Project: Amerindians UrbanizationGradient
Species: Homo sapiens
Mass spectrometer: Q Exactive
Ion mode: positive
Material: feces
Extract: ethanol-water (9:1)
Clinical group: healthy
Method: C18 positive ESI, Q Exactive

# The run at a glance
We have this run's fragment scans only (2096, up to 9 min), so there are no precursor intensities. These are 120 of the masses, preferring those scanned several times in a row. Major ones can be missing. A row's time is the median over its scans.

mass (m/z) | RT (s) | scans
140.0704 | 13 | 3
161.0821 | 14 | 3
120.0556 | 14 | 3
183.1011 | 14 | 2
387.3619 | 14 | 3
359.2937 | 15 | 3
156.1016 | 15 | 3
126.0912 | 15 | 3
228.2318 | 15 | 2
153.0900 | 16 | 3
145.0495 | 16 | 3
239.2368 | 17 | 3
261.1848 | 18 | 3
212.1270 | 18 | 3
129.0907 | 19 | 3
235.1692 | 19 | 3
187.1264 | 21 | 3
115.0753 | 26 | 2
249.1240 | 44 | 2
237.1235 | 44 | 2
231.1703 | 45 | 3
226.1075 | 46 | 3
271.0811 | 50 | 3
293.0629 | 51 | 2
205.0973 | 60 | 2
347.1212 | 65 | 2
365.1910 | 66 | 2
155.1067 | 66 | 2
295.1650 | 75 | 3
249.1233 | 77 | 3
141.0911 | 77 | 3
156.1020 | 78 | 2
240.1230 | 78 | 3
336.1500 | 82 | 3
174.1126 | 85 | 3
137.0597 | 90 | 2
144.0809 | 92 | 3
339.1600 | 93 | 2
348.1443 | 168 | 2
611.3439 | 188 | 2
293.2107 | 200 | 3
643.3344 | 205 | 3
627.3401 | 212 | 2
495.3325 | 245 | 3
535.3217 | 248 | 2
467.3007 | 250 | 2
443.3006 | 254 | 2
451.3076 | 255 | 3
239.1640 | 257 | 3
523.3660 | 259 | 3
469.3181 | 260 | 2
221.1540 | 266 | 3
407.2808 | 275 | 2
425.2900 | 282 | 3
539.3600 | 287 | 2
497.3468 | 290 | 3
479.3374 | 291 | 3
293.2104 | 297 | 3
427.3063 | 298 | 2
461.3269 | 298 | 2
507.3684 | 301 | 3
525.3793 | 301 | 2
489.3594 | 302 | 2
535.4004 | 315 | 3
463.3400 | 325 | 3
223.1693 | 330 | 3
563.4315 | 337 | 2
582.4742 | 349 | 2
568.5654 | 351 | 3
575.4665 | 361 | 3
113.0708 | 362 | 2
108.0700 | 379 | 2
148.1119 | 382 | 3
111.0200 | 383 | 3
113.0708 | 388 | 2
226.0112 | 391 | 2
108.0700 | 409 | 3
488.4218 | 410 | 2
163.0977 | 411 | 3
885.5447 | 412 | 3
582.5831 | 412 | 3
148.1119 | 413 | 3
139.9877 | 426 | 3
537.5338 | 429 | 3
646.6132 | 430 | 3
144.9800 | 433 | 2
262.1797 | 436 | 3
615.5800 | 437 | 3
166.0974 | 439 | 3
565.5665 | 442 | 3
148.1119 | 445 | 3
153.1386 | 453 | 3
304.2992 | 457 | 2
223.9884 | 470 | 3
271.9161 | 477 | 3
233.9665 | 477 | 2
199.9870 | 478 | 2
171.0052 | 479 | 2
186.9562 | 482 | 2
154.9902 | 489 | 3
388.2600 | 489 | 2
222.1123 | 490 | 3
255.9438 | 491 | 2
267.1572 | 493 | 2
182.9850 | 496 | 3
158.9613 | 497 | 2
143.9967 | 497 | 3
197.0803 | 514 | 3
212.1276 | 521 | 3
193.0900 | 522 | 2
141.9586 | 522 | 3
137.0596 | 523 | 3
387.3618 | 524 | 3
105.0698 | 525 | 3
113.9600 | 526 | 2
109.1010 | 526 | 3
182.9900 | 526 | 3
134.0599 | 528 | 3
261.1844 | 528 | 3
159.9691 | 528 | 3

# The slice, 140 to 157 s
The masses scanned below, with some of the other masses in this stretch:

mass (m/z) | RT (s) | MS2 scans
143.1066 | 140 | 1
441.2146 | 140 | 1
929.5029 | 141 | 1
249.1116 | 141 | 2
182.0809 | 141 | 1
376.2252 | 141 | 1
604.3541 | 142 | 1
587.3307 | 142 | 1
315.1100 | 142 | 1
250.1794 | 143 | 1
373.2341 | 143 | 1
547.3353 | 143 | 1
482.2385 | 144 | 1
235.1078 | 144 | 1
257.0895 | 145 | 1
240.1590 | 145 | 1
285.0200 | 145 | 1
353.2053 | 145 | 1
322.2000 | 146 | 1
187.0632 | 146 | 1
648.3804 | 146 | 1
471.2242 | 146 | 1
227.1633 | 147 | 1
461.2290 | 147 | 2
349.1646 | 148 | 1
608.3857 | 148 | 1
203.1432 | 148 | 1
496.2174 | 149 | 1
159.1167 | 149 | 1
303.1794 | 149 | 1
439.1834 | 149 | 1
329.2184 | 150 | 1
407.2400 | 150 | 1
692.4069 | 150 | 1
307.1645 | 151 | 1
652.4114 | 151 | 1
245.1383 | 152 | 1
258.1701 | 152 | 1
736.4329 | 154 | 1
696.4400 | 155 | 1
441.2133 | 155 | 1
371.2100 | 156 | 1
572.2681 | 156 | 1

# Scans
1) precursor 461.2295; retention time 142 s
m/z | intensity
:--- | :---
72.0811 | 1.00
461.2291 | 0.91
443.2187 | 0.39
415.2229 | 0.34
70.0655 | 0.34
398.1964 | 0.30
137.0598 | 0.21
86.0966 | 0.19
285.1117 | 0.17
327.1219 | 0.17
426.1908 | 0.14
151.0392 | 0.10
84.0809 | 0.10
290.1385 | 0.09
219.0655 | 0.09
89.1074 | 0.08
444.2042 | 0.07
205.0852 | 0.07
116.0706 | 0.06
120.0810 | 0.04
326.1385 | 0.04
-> C24H33N2O7+; most likely C24H32N2O7 as [M+H]+. No structure assigned. Confidence 0.89.
Fragment ions: 70.0655 C4H8N+; 72.0811 C4H10N+; 84.0809 C5H10N+; 86.0966 C5H12N+; 89.1074 C4H13N2+; 116.0706 C5H10NO2+; 120.0810 C8H10N+; 137.0598 C8H9O2+; 151.0392 C8H7O3+; 205.0852 C12H13O3+; 219.0655 C12H11O4+; 285.1117 C17H17O4+ (C7H16N2O3 lost); 290.1385 C16H20NO4+ (C8H13NO3 lost); 326.1385 C19H20NO4+ (C5H13NO3 lost); 327.1219 C19H19O5+ (C5H14N2O2 lost); 398.1964 C23H28NO5+ (CH5NO2 lost); 415.2229 C23H31N2O5+ (CH2O2 lost); 426.1908 C24H28NO6+ (H2O + NH3 lost); 443.2187 C24H31N2O6+ (H2O lost); 444.2042 C24H30NO7+ (NH3 lost); 461.2291 C24H33N2O7+ (precursor)

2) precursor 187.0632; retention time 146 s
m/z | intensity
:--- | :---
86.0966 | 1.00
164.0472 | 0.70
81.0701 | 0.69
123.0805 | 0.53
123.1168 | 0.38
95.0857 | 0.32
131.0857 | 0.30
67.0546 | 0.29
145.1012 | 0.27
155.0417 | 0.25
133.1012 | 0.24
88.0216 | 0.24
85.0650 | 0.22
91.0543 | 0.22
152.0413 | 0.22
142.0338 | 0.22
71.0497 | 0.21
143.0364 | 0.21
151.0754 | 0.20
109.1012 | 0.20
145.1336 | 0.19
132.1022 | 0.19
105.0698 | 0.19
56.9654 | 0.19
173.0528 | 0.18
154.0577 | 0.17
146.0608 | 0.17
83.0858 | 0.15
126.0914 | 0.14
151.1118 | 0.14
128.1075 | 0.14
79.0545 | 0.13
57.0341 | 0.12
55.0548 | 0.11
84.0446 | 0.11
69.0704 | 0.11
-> By mass alone: 105.0698 C8H9+, 95.0857 C7H11+, 91.0543 C7H7+, 86.0966 C5H12N+, 84.0446 C4H6NO+, 83.0858 C6H11+, 81.0701 C6H9+, 79.0545 C6H7+, 71.0497 C4H7O+, 69.0704 C5H9+, 67.0546 C5H7+, 57.0341 C3H5O+, 55.0548 C4H7+. Possible markers: 91.0543 (benzyl or tropylium), 86.0966 (leucine or isoleucine immonium).

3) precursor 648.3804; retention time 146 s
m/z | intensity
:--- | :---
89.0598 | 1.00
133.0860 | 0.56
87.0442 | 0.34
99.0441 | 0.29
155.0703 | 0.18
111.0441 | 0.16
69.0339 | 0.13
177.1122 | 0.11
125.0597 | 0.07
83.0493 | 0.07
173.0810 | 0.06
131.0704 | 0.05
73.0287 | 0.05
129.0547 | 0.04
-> C28H58NO15+; most likely C28H54O15 as [M+NH4]+. No structure assigned. Confidence 0.97.
Fragment ions: 69.0339 C4H5O+; 73.0287 C3H5O2+; 83.0493 C5H7O+; 87.0442 C4H7O2+; 89.0598 C4H9O2+; 99.0441 C5H7O2+; 111.0441 C6H7O2+; 125.0597 C7H9O2+; 129.0547 C6H9O3+; 131.0704 C6H11O3+; 133.0860 C6H13O3+; 155.0703 C8H11O3+; 173.0810 C8H13O4+; 177.1122 C8H17O4+
Possible structures for C28H54O15 [M+NH4]+ (probability): OCCOCCOCCOCCOCCOCCOC1COC2C(OCCOCCOCCOCCOCCO)COC12 (in silico): 0.14; not listed: 0.86

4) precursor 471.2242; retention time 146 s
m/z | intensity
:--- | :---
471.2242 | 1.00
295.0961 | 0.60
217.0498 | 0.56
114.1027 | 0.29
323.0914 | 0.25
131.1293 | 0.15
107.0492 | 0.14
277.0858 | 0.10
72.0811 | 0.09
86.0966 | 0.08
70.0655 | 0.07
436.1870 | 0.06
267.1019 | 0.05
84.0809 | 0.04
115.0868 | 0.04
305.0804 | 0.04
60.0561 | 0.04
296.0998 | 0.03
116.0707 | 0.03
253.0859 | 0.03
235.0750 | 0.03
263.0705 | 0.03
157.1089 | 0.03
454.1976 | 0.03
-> C24H31N4O6+; most likely C24H30N4O6 as [M+H]+. No structure assigned. Confidence 0.77.
Fragment ions: 70.0655 C4H8N+; 72.0811 C4H10N+; 84.0809 C5H10N+; 86.0966 C5H12N+; 107.0492 C7H7O+; 114.1027 C5H12N3+; 115.0868 C5H11N2O+; 116.0707 C5H10NO2+; 131.1293 C5H15N4+; 157.1089 C6H13N4O+; 235.0750 C16H11O2+; 253.0859 C16H13O3+; 263.0705 C17H11O3+; 267.1019 C17H15O3+; 277.0858 C18H13O3+ (C6H18N4O3 lost); 295.0961 C18H15O4+ (C6H16N4O2 lost); 323.0914 C19H15O5+ (C5H16N4O lost); 436.1870 C24H26N3O5+ (H2O + NH3 lost); 454.1976 C24H28N3O6+ (NH3 lost); 471.2242 C24H31N4O6+ (precursor)

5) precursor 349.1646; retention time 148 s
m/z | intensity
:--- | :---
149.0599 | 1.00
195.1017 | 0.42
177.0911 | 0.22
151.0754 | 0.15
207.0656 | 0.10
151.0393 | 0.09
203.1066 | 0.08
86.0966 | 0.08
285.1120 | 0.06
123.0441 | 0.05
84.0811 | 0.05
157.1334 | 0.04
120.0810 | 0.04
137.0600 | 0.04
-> Best ion formula, uncertain: C19H25O6+. Confidence 0.50.
Fragment ions: 123.0441 C7H7O2+; 137.0600 C8H9O2+; 149.0599 C9H9O2+; 151.0393 C8H7O3+ (C11H18O3 lost); 151.0754 C9H11O2+ (C10H14O4 lost); 177.0911 C11H13O2+ (C8H12O4 lost); 195.1017 C11H15O3+ (C8H10O3 lost); 203.1066 C13H15O2+ (C6H10O4 lost); 207.0656 C11H11O4+ (C8H14O2 lost); 285.1120 C17H17O4+

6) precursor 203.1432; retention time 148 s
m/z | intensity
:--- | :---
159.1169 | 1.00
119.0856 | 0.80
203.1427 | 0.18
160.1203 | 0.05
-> Ion formula C14H19O+; adduct and structure open. Confidence 0.99.
Fragment ions: 119.0856 C9H11+ (C5H8O lost); 159.1169 C12H15+ (C2H4O lost); 203.1427 C14H19O+ (precursor)

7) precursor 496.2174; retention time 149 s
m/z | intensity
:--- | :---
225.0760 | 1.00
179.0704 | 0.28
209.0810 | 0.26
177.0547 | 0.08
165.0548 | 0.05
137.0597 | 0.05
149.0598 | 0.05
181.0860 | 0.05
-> C24H34NO10+; most likely C24H30O10 as [M+NH4]+. No structure assigned. Confidence 0.92.
Fragment ions: 137.0597 C8H9O2+; 149.0598 C9H9O2+; 165.0548 C9H9O3+; 177.0547 C10H9O3+; 179.0704 C10H11O3+; 181.0860 C10H13O3+; 209.0810 C11H13O4+; 225.0760 C11H13O5+

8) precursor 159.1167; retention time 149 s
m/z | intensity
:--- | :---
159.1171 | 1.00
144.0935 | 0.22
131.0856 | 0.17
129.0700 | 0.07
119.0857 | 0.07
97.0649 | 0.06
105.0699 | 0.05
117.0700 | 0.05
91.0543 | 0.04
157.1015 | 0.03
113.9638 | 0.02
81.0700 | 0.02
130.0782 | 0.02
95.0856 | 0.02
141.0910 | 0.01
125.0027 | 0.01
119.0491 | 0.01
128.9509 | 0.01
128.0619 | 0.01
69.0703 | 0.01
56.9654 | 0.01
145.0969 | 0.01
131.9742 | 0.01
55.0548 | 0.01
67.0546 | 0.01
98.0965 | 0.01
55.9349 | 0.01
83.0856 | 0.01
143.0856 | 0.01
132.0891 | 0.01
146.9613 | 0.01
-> Ion formula C12H15+; adduct and structure open. Confidence 0.92.
Fragment ions: 55.0548 C4H7+ (C8H8 lost); 67.0546 C5H7+ (C7H8 lost); 69.0703 C5H9+ (C7H6 lost); 81.0700 C6H9+ (C6H6 lost); 83.0856 C6H11+ (C6H4 lost); 91.0543 C7H7+ (C5H8 lost); 95.0856 C7H11+ (C5H4 lost); 105.0699 C8H9+ (C4H6 lost); 117.0700 C9H9+ (C3H6 lost); 119.0857 C9H11+ (C3H4 lost); 129.0700 C10H9+ (C2H6 lost); 131.0856 C10H11+ (C2H4 lost); 143.0856 C11H11+ (CH4 lost); 144.0935 C11H12+•; 159.1171 C12H15+ (precursor)

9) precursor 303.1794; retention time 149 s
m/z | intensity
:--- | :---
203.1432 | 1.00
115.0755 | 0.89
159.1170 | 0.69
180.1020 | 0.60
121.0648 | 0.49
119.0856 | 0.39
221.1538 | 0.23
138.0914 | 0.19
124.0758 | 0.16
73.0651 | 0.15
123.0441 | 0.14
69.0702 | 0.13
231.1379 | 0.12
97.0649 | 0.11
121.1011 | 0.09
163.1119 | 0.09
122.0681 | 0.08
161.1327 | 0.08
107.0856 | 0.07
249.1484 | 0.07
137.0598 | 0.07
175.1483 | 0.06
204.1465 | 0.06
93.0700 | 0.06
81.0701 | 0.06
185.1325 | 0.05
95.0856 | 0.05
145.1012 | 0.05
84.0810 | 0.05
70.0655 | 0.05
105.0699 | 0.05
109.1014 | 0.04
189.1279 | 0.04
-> C15H27O6+; most likely C15H26O6 as [M+H]+. No structure assigned. This scan alone may not settle the call. Confidence 0.79.
Fragment ions: 69.0702 C5H9+; 73.0651 C4H9O+; 81.0701 C6H9+; 93.0700 C7H9+; 95.0856 C7H11+; 97.0649 C6H9O+; 105.0699 C8H9+; 107.0856 C8H11+ (C7H16O6 lost); 109.1014 C8H13+ (C7H14O6 lost); 115.0755 C6H11O2+ (C9H16O4 lost); 119.0856 C9H11+; 121.0648 C8H9O+; 123.0441 C7H7O2+; 137.0598 C8H9O2+; 145.1012 C11H13+; 159.1170 C12H15+; 161.1327 C12H17+; 163.1119 C11H15O+; 175.1483 C13H19+; 185.1325 C14H17+; 189.1279 C13H17O+; 203.1432 C14H19O+; 221.1538 C14H21O2+; 231.1379 C15H19O2+; 249.1484 C15H21O3+ (3 H2O lost)

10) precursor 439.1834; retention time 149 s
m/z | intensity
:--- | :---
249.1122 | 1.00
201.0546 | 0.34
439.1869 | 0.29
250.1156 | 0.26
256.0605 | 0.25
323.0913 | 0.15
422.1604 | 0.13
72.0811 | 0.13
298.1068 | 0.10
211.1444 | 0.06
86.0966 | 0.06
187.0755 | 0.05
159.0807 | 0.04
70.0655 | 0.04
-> C24H27N2O6+; most likely C24H26N2O6 as [M+H]+. No structure assigned. This scan alone may not settle the call. Confidence 0.78.
Fragment ions: 70.0655 C4H8N+; 72.0811 C4H10N+; 86.0966 C5H12N+; 159.0807 C11H11O+; 187.0755 C12H11O2+; 201.0546 C12H9O3+; 211.1444 C11H19N2O2+; 249.1122 C14H17O4+ (C10H10N2O2 lost); 256.0605 C14H10NO4+ (C10H17NO2 lost); 298.1068 C17H16NO4+ (C7H11NO2 lost); 323.0913 C19H15O5+ (C5H12N2O lost); 422.1604 C24H24NO6+ (NH3 lost); 439.1869 C24H27N2O6+ (precursor)

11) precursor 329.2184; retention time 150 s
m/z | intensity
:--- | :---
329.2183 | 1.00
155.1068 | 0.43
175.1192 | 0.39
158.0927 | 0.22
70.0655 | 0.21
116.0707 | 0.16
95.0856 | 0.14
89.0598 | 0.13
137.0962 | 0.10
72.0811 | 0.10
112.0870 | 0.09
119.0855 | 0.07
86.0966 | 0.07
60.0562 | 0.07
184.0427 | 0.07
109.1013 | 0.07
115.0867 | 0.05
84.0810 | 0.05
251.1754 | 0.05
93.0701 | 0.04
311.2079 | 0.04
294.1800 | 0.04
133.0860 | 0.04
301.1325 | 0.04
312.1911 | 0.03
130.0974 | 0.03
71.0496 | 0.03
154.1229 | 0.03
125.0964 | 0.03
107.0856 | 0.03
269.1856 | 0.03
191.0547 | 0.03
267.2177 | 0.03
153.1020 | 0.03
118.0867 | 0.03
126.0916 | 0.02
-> C15H29N4O4+; most likely C15H28N4O4 as [M+H]+. No structure assigned. Confidence 0.96.
Fragment ions: 70.0655 C4H8N+; 71.0496 C4H7O+; 72.0811 C4H10N+; 84.0810 C5H10N+; 86.0966 C5H12N+; 93.0701 C7H9+; 95.0856 C7H11+; 107.0856 C8H11+; 109.1013 C8H13+; 112.0870 C5H10N3+; 115.0867 C5H11N2O+; 116.0707 C5H10NO2+; 118.0867 C5H12NO2+; 119.0855 C9H11+; 125.0964 C8H13O+; 126.0916 C7H12NO+; 130.0974 C5H12N3O+ (C10H17NO3 lost); 137.0962 C9H13O+ (C6H16N4O3 lost); 153.1020 C8H13N2O+ (C7H16N2O3 lost); 154.1229 C9H16NO+ (C6H13N3O3 lost); 155.1068 C9H15O2+ (C6H14N4O2 lost); 158.0927 C6H12N3O2+ (C9H17NO2 lost); 175.1192 C6H15N4O2+ (C9H14O2 lost); 251.1754 C14H23N2O2+ (CH6N2O2 lost); 267.2177 C14H27N4O+ (CH2O3 lost); 269.1856 C14H25N2O3+ (CH4N2O lost); 294.1800 C15H24N3O3+ (H2O + NH3 lost); 311.2079 C15H27N4O3+ (H2O lost); 312.1911 C15H26N3O4+ (NH3 lost); 329.2183 C15H29N4O4+ (precursor)

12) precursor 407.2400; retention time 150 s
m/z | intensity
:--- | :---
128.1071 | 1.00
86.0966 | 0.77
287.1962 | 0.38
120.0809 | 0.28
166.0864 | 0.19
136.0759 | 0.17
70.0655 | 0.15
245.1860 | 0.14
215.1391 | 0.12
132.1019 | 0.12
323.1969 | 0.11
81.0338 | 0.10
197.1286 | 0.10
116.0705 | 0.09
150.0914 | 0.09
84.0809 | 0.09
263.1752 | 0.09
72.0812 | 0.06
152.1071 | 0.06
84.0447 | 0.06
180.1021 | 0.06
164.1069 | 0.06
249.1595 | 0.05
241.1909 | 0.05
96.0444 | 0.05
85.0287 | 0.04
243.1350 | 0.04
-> Ranked ion formulas (unconfirmed): C18H35N2O8+ 0.10. Mass differences fit C6H10O5 to 245.1860. By mass alone: 120.0809 C8H10N+, 116.0705 C5H10NO2+, 86.0966 C5H12N+, 84.0809 C5H10N+, 84.0447 C4H6NO+, 72.0812 C4H10N+, 70.0655 C4H8N+. Possible markers: 120.0809 (phenylalanine immonium), 86.0966 (leucine or isoleucine immonium), 70.0655 (proline immonium).

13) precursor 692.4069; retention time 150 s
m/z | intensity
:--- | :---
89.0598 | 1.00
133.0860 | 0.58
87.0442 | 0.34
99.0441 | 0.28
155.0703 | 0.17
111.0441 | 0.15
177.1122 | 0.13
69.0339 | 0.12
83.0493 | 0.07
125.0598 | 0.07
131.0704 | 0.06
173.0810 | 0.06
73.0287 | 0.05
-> C30H62NO16+; most likely C30H58O16 as [M+NH4]+. No structure assigned. Confidence 0.98.
Fragment ions: 69.0339 C4H5O+; 73.0287 C3H5O2+; 83.0493 C5H7O+; 87.0442 C4H7O2+; 89.0598 C4H9O2+; 99.0441 C5H7O2+; 111.0441 C6H7O2+; 125.0598 C7H9O2+; 131.0704 C6H11O3+; 133.0860 C6H13O3+; 155.0703 C8H11O3+; 173.0810 C8H13O4+; 177.1122 C8H17O4+

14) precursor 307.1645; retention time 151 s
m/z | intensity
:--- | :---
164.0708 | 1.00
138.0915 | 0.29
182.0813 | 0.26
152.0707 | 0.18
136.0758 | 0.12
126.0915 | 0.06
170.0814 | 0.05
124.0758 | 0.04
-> Ion formula C16H23N2O4+; adduct and structure open. Confidence 0.99.
Fragment ions: 124.0758 C7H10NO+ (C9H13NO3 lost); 126.0915 C7H12NO+ (C9H11NO3 lost); 136.0758 C8H10NO+ (C8H13NO3 lost); 138.0915 C8H12NO+ (C8H11NO3 lost); 152.0707 C8H10NO2+ (C8H13NO2 lost); 164.0708 C9H10NO2+ (C7H13NO2 lost); 170.0814 C8H12NO3+ (C8H11NO lost); 182.0813 C9H12NO3+ (C7H11NO lost)

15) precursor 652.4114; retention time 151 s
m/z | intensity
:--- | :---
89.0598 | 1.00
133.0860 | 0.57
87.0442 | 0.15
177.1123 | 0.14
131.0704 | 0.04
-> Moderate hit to HO-PEG14-OH, OCCOCCOCCOCCOCCOCCOCCOCCOCCOCCOCCOCCOCCOCCO; C28H58O15 as [M+NH4]+. The formula is firmer than the structure.
Fragment ions: 87.0442 C4H7O2+; 89.0598 C4H9O2+; 131.0704 C6H11O3+; 133.0860 C6H13O3+; 177.1123 C8H17O4+

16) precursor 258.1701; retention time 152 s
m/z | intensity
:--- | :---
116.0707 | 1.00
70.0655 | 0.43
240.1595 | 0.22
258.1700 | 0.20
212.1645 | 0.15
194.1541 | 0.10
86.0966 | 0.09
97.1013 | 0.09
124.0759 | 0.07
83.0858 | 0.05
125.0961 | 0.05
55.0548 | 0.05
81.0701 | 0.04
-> Level 3: related to the [M+H]+ ion of 3-hydroxydecanoyl proline, CCCCCCCC(O)CC(=O)N1CCCC1C(=O)O, with -C2H4 (-28.0313 Da). So [M+H]+ of C13H23NO4. Likely change: C2H4 fewer (chain two carbons shorter). Treat the relationship as a lead only.
Fragment ions: 55.0548 C4H7+; 70.0655 C4H8N+ (C9H16O4 lost); 83.0858 C6H11+ (C7H13NO4 lost); 116.0707 C5H10NO2+ (C8H14O2 lost); 125.0961 C8H13O+ (C5H11NO3 lost); 194.1541 C12H20NO+ (CH2O2 + H2O lost); 212.1645 C12H22NO2+ (CH2O2 lost); 240.1595 C13H22NO3+ (H2O lost); 258.1700 C13H24NO4+ (precursor)

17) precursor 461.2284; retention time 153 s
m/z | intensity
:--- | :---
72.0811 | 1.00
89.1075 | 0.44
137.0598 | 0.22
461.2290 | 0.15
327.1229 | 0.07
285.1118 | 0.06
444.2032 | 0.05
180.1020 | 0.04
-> C24H33N2O7+; most likely C24H32N2O7 as [M+H]+. No structure assigned. This scan alone may not settle the call. Confidence 0.80.
Fragment ions: 72.0811 C4H10N+; 89.1075 C4H13N2+; 137.0598 C8H9O2+; 180.1020 C10H14NO2+; 285.1118 C17H17O4+ (C7H16N2O3 lost); 327.1229 C19H19O5+ (C5H14N2O2 lost); 444.2032 C24H30NO7+ (NH3 lost); 461.2290 C24H33N2O7+ (precursor)

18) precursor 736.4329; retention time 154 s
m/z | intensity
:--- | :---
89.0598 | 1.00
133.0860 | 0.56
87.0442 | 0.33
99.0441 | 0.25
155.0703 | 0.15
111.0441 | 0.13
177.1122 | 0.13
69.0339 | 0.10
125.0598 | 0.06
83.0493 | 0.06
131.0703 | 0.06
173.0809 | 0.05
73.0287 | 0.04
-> C32H66NO17+; most likely C32H62O17 as [M+NH4]+. No structure assigned. Confidence 0.88.
Fragment ions: 69.0339 C4H5O+; 73.0287 C3H5O2+; 83.0493 C5H7O+; 87.0442 C4H7O2+; 89.0598 C4H9O2+; 99.0441 C5H7O2+; 111.0441 C6H7O2+; 125.0598 C7H9O2+; 131.0703 C6H11O3+; 133.0860 C6H13O3+; 155.0703 C8H11O3+; 173.0809 C8H13O4+; 177.1122 C8H17O4+
Possible structures for C32H62O17 [M+NH4]+ (probability): OCCOCCOCCOCCOCCOCCOCCOC1COC2C(OCCOCCOCCOCCOCCOCCO)COC12 (in silico): 0.12; not listed: 0.88

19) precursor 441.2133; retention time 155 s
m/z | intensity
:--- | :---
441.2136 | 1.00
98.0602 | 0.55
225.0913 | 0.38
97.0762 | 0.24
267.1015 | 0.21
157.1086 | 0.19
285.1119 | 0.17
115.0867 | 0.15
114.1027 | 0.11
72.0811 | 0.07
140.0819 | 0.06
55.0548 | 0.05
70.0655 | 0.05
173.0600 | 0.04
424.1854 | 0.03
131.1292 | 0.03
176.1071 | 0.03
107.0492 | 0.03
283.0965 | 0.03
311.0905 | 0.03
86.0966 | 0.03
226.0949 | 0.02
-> C23H29N4O5+; most likely C23H28N4O5 as [M+H]+. No structure assigned. Confidence 0.77.
Fragment ions: 55.0548 C4H7+; 70.0655 C4H8N+; 72.0811 C4H10N+; 86.0966 C5H12N+; 97.0762 C5H9N2+; 98.0602 C5H8NO+; 107.0492 C7H7O+; 114.1027 C5H12N3+; 115.0867 C5H11N2O+; 131.1292 C5H15N4+; 140.0819 C6H10N3O+; 157.1086 C6H13N4O+; 173.0600 C11H9O2+; 176.1071 C11H14NO+; 225.0913 C15H13O2+; 267.1015 C17H15O3+ (C6H14N4O2 lost); 283.0965 C17H15O4+ (C6H14N4O lost); 285.1119 C17H17O4+ (C6H12N4O lost); 311.0905 C18H15O5+ (C5H14N4 lost); 424.1854 C23H26N3O5+ (NH3 lost); 441.2136 C23H29N4O5+ (precursor)
Possible structures for C23H28N4O5 [M+H]+ (probability): N=C(N)NCCCCNC(=O)C1c2cc(CCC(=O)O)ccc2OC1c1ccc(O)cc1 (in silico): 0.13; N=C(N)NCCCCNC(=O)C1C(c2ccc(O)cc2)C(C(=O)O)C1c1ccc(O)cc1 (in silico): 0.03; not listed: 0.84

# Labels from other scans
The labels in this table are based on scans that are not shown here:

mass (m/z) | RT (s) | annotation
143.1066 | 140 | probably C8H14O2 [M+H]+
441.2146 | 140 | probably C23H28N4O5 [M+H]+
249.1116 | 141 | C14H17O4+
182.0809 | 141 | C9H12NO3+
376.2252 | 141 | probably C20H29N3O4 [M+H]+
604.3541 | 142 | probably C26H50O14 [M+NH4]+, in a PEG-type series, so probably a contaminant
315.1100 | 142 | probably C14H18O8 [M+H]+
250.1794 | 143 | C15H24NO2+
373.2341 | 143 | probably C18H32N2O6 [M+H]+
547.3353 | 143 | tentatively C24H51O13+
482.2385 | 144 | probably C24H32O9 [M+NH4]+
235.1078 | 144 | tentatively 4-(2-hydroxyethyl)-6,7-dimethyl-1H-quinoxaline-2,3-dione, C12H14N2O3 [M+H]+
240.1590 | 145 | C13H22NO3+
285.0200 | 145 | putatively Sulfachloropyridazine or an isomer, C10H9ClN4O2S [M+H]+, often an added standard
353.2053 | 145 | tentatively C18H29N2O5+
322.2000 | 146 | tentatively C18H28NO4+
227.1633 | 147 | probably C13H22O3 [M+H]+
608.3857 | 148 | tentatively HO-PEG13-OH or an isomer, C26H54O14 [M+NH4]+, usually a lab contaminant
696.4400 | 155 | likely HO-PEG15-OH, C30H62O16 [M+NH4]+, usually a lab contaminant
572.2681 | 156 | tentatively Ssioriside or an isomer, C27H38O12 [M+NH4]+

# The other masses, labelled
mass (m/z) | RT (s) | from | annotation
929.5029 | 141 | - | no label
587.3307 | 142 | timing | probably [M+H]+ of the molecule that gives 604.3541 (C26H50O14), in a PEG-type series, so probably a contaminant
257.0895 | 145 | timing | probably [M+Na]+ of the molecule that gives 235.1078 (C12H14N2O3)
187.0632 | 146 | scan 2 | no label
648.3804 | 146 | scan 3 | probably C28H54O15 [M+NH4]+, in a PEG-type series, so probably a contaminant
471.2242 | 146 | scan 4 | probably C24H30N4O6 [M+H]+
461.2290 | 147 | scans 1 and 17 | probably C24H32N2O7 [M+H]+
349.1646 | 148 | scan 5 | tentatively C19H25O6+
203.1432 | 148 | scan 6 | C14H19O+
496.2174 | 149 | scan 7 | probably C24H30O10 [M+NH4]+
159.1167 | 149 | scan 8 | C12H15+
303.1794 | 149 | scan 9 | probably C15H26O6 [M+H]+
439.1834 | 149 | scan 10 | probably C24H26N2O6 [M+H]+
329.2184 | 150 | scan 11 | probably C15H28N4O4 [M+H]+
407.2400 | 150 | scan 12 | no label
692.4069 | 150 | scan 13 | probably C30H58O16 [M+NH4]+, in a PEG-type series, so probably a contaminant
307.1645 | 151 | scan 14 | C16H23N2O4+
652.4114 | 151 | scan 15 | tentatively HO-PEG14-OH or an isomer, C28H58O15 [M+NH4]+, usually a lab contaminant
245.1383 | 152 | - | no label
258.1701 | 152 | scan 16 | probably C13H23NO4 [M+H]+
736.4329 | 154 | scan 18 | probably C32H62O17 [M+NH4]+, in a PEG-type series, so probably a contaminant
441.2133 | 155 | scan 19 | probably C23H28N4O5 [M+H]+
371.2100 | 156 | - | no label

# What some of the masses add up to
- At 142 s, 2 masses probably come from one molecule, C26H50O14, in a PEG-type series, so probably a contaminant: 604.3541 [M+NH4]+ and 587.3307 [M+H]+.
- At 144 s, 2 masses probably come from one molecule, tentatively 4-(2-hydroxyethyl)-6,7-dimethyl-1H-quinoxaline-2,3-dione (C12H14N2O3): 235.1078 [M+H]+ and 257.0895 [M+Na]+.